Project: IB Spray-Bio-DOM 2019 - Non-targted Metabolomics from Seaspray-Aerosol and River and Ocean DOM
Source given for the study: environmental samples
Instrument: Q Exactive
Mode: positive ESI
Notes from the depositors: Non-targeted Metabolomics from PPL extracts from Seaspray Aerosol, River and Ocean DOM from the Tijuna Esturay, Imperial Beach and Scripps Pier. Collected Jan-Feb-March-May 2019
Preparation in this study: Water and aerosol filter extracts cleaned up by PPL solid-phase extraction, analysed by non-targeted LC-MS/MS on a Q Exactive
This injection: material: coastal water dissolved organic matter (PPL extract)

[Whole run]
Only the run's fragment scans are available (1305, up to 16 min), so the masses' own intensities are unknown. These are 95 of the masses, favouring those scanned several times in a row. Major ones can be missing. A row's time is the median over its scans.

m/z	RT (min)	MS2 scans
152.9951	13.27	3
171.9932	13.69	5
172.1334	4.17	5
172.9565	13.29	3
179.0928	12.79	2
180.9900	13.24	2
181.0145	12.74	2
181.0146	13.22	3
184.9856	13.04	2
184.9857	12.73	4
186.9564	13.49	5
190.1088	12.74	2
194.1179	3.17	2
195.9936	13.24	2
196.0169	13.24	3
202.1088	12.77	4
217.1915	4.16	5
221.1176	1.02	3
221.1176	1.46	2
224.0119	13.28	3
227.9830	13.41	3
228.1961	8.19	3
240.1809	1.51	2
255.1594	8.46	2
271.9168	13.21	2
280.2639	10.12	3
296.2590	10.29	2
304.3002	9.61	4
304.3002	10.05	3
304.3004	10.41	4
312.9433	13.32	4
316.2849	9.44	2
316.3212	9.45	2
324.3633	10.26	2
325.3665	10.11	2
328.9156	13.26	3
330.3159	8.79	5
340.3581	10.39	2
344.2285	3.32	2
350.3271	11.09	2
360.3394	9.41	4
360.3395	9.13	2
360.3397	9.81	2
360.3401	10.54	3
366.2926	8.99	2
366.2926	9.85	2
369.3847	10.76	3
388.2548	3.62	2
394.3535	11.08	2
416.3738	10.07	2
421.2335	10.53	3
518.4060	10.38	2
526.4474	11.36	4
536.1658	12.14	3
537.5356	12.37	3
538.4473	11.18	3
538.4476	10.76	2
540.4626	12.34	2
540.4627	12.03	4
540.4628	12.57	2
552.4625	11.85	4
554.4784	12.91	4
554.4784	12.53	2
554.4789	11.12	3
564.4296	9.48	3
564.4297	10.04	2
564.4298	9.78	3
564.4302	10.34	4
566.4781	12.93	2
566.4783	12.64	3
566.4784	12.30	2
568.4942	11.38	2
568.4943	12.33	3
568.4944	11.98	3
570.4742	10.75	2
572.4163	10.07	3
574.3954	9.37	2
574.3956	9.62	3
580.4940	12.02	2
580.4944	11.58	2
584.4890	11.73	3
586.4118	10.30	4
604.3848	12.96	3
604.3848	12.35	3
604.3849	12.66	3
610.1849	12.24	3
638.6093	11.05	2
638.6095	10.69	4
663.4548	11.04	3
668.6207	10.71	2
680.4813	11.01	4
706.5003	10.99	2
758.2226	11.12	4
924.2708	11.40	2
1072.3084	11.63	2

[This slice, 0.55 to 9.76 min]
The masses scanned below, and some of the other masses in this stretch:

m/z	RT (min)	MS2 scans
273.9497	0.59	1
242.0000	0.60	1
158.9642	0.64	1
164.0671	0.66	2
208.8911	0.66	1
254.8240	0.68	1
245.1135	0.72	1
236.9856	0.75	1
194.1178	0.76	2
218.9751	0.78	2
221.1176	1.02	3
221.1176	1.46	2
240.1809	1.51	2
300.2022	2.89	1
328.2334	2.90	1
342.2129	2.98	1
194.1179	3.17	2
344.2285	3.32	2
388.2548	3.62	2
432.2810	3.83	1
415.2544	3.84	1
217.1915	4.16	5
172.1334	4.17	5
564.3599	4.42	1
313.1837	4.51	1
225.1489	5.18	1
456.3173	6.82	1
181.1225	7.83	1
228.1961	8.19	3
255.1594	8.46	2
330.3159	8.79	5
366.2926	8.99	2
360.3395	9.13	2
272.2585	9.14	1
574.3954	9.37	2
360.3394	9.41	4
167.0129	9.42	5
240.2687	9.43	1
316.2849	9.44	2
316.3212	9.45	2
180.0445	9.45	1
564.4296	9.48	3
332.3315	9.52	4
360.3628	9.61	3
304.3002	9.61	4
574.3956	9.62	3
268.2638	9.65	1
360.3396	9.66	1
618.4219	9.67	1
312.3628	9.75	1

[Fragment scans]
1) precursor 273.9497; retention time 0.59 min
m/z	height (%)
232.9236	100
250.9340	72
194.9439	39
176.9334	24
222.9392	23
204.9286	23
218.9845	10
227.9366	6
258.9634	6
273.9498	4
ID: Likely inorganic or metal-containing ion. Estimated probability 0.80.

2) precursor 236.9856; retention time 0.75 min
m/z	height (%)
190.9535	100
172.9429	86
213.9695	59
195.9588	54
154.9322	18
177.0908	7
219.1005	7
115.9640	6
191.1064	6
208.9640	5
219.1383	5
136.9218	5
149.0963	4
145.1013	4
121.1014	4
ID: Likely inorganic or metal-containing ion. Estimated probability 0.80.

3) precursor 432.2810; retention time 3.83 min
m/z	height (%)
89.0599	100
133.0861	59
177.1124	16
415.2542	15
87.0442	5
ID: [M+NH4]+ of C18H38O10, probably Nonaethylene glycol, OCCOCCOCCOCCOCCOCCOCCOCCOCCO. Estimated probability 0.72. Likely class: Organooxygen compounds.
Ranked candidates for C18H38O10 [M+NH4]+: Nonaethylene glycol, OCCOCCOCCOCCOCCOCCOCCOCCOCCO: 72% | other: 28%
Peak formulas, by exact mass: 87.0442 C4H7O2+ | 89.0599 C4H9O2+ from *CCOCCO | 133.0861 C6H13O3+ from *CCOCCOCCO | 177.1124 C8H17O4+ from *CCOCCOCCOCCO | 415.2542 C18H39O10+ loss of NH3

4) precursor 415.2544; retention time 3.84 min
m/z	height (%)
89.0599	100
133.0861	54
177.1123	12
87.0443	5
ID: Appears at about the same time as scan 3, and the two masses fit one molecule, C18H38O10, as [M+NH4]+ there and [M+H]+ here. That would make the ion C18H39O10+.
Peak formulas, by exact mass: 87.0443 C4H7O2+ | 89.0599 C4H9O2+ | 133.0861 C6H13O3+ | 177.1123 C8H17O4+

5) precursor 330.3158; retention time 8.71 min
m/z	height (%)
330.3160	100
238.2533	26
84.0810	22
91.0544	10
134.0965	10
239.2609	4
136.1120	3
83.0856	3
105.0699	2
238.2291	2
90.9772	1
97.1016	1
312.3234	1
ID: Ion formula C23H40N+; adduct and structure open. Estimated probability 1.00. Likely class: Benzene and substituted derivatives.
Peak formulas, by exact mass: 83.0856 C6H11+ | 84.0810 C5H10N+ | 91.0544 C7H7+ | 97.1016 C7H13+ | 105.0699 C8H9+ | 134.0965 C9H12N+ | 136.1120 C9H14N+ | 238.2533 C16H32N+ loss of C7H8 | 330.3160 precursor

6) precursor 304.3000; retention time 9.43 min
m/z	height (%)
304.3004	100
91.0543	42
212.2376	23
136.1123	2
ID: C21H38N+; most likely C21H38N as [M]+. No structure assigned. Estimated probability 0.87.
Peak formulas, by exact mass: 91.0543 C7H7+ | 136.1123 C9H14N+ | 212.2376 C14H30N+ loss of C7H8 | 304.3004 precursor

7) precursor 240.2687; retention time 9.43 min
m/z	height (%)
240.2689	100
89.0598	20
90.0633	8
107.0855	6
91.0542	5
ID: Ion formula probably C16H34N+. May be an in-source fragment.

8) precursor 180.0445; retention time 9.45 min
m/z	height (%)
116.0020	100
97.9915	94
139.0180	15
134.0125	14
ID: Likely calcium adduct ion: CaC6H10N3O+. Estimated probability 0.79.

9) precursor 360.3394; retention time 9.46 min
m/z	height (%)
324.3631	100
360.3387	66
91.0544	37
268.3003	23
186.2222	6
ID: Ion formula probably C22H47ClN+. Estimated probability 0.57.
Peak formulas, by exact mass: 186.2222 C12H28N+ | 268.3003 C18H38N+ loss of C4H9Cl | 324.3631 C22H46N+ loss of HCl | 360.3387 precursor

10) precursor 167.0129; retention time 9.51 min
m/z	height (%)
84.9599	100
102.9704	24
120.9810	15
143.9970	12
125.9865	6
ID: Likely inorganic or metal-containing ion. Estimated probability 0.80.

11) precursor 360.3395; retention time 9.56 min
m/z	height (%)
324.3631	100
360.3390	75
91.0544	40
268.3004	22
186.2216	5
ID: Ion formula probably C22H47ClN+. Estimated probability 0.57.
Peak formulas, by exact mass: 186.2216 C12H28N+ | 268.3004 C18H38N+ loss of C4H9Cl | 324.3631 C22H46N+ loss of HCl | 360.3390 precursor

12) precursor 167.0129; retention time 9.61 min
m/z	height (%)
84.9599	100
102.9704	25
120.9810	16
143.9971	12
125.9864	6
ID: Likely inorganic or metal-containing ion. Estimated probability 0.80.

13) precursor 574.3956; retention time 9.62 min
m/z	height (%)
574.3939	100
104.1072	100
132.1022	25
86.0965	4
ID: Ranked ion formulas (unconfirmed): C30H56NO9+ 0.82. Under C30H56NO9+: assigned product ions: 132.1022 C6H14NO2+, 104.1072 C5H14NO+, 86.0965 C5H12N+.

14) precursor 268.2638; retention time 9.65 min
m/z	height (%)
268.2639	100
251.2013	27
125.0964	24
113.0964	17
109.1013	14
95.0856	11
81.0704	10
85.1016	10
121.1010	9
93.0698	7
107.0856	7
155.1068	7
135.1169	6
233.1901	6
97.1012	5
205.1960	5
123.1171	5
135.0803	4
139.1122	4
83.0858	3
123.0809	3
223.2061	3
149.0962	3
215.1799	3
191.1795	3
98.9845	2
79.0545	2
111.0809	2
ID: Ion formula C17H34NO+; adduct and structure open. This ion alone may not settle the call. Estimated probability 0.97.
Peak formulas, by exact mass: 79.0545 C6H7+ | 81.0704 C6H9+ | 83.0858 C6H11+ | 85.1016 C6H13+ | 93.0698 C7H9+ | 95.0856 C7H11+ | 97.1012 C7H13+ | 107.0856 C8H11+ | 109.1013 C8H13+ | 111.0809 C7H11O+ | 113.0964 C7H13O+ | 121.1010 C9H13+ | 123.0809 C8H11O+ | 123.1171 C9H15+ | 125.0964 C8H13O+ | 135.1169 C10H15+ | 139.1122 C9H15O+ | 191.1795 C14H23+ | 205.1960 C15H25+ | 223.2061 C15H27O+ loss of C2H7N | 268.2639 precursor

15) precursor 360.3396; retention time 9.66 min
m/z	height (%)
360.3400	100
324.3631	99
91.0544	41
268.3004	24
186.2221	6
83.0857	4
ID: Ion formula probably C22H47ClN+. Estimated probability 0.57.
Peak formulas, by exact mass: 83.0857 C6H11+ | 186.2221 C12H28N+ | 268.3004 C18H38N+ loss of C4H9Cl | 324.3631 C22H46N+ loss of HCl | 360.3400 precursor

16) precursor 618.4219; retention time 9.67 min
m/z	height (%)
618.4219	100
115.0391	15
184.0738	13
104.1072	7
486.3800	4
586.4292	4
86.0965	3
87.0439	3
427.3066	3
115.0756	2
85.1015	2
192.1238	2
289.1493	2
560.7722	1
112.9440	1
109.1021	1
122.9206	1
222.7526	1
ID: Precursor loses C5H8O4 to 486.3800. Fragments with one fitting formula: 115.0756 C6H11O2+, 115.0391 C5H7O3+, 104.1072 C5H14NO+, 87.0439 C4H7O2+, 86.0965 C5H12N+, 85.1015 C6H13+. Often a marker: 104.1072 (choline); isomers are possible.

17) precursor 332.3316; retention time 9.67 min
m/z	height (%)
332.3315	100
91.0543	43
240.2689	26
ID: Benzyl-dimethyl-tetradecylammonium, CCCCCCCCCCCCCC[N+](C)(C)Cc1ccccc1 or a close isomer (C23H42N, [M]+). Estimated probability 0.97.
Peak formulas, by exact mass: 91.0543 C7H7+ | 240.2689 C16H34N+ loss of C7H8 | 332.3315 precursor

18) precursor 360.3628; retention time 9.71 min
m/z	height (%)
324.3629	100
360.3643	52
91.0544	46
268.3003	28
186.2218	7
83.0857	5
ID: Ion formula C25H46N+; adduct and structure open.

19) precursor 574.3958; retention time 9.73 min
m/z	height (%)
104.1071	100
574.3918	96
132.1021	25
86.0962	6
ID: Ranked ion formulas (unconfirmed): C30H56NO9+ 0.80. Under C30H56NO9+: fragments: 132.1021 C6H14NO2+, 104.1071 C5H14NO+, 86.0962 C5H12N+.

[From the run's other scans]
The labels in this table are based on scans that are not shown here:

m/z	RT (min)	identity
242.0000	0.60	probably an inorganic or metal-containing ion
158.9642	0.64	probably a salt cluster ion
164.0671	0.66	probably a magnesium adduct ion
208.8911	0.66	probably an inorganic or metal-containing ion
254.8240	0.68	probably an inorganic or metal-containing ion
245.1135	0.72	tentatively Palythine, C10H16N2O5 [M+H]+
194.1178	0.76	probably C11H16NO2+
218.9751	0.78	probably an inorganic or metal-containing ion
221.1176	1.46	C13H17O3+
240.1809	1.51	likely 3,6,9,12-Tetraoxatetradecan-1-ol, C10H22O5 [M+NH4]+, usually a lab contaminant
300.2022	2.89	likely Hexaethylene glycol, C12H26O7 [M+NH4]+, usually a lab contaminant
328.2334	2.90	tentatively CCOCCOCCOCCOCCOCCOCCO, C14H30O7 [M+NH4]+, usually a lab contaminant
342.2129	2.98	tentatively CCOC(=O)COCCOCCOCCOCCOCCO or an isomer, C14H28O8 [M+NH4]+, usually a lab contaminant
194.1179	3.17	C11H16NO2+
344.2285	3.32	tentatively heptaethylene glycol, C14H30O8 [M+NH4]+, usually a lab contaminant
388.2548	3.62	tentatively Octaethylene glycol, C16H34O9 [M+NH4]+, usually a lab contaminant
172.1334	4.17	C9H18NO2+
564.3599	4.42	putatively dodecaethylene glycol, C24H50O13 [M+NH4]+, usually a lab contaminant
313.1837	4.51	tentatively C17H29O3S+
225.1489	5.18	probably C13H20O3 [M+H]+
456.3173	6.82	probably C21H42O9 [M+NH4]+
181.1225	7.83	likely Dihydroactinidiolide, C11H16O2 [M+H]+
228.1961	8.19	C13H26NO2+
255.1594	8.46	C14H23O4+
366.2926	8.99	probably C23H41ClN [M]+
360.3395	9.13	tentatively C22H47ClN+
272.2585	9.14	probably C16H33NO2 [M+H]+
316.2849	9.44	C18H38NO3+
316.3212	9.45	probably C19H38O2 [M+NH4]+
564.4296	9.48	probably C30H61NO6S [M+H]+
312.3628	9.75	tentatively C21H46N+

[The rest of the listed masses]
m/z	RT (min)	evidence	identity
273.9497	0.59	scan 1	probably an inorganic or metal-containing ion
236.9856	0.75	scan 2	probably an inorganic or metal-containing ion
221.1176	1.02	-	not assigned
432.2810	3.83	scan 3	likely Nonaethylene glycol, C18H38O10 [M+NH4]+, usually a lab contaminant
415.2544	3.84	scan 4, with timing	probably [M+H]+ of the molecule that gives 432.2810 (likely Nonaethylene glycol), usually a lab contaminant
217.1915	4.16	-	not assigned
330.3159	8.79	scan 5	C23H40N+
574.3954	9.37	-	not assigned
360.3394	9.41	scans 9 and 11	tentatively C22H47ClN+
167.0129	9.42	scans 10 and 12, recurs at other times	probably an inorganic or metal-containing ion (perhaps background, or a peak's tail)
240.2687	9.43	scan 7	tentatively C16H34N+
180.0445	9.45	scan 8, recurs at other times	probably a calcium adduct ion (perhaps background, or a peak's tail)
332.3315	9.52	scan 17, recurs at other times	Benzyl-dimethyl-tetradecylammonium or an isomer, C23H42N [M]+, usually a lab contaminant (perhaps background, or a peak's tail)
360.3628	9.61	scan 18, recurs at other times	probably C25H46N+ (perhaps background, or a peak's tail)
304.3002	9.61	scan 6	probably C21H38N [M]+
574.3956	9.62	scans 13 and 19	not assigned
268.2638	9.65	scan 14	probably C17H34NO+
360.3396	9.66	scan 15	tentatively C22H47ClN+
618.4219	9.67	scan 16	not assigned

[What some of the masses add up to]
- At 3.83 min, 2 masses probably come from one molecule, likely Nonaethylene glycol (C18H38O10), usually a lab contaminant: 432.2810 [M+NH4]+ and 415.2544 [M+H]+.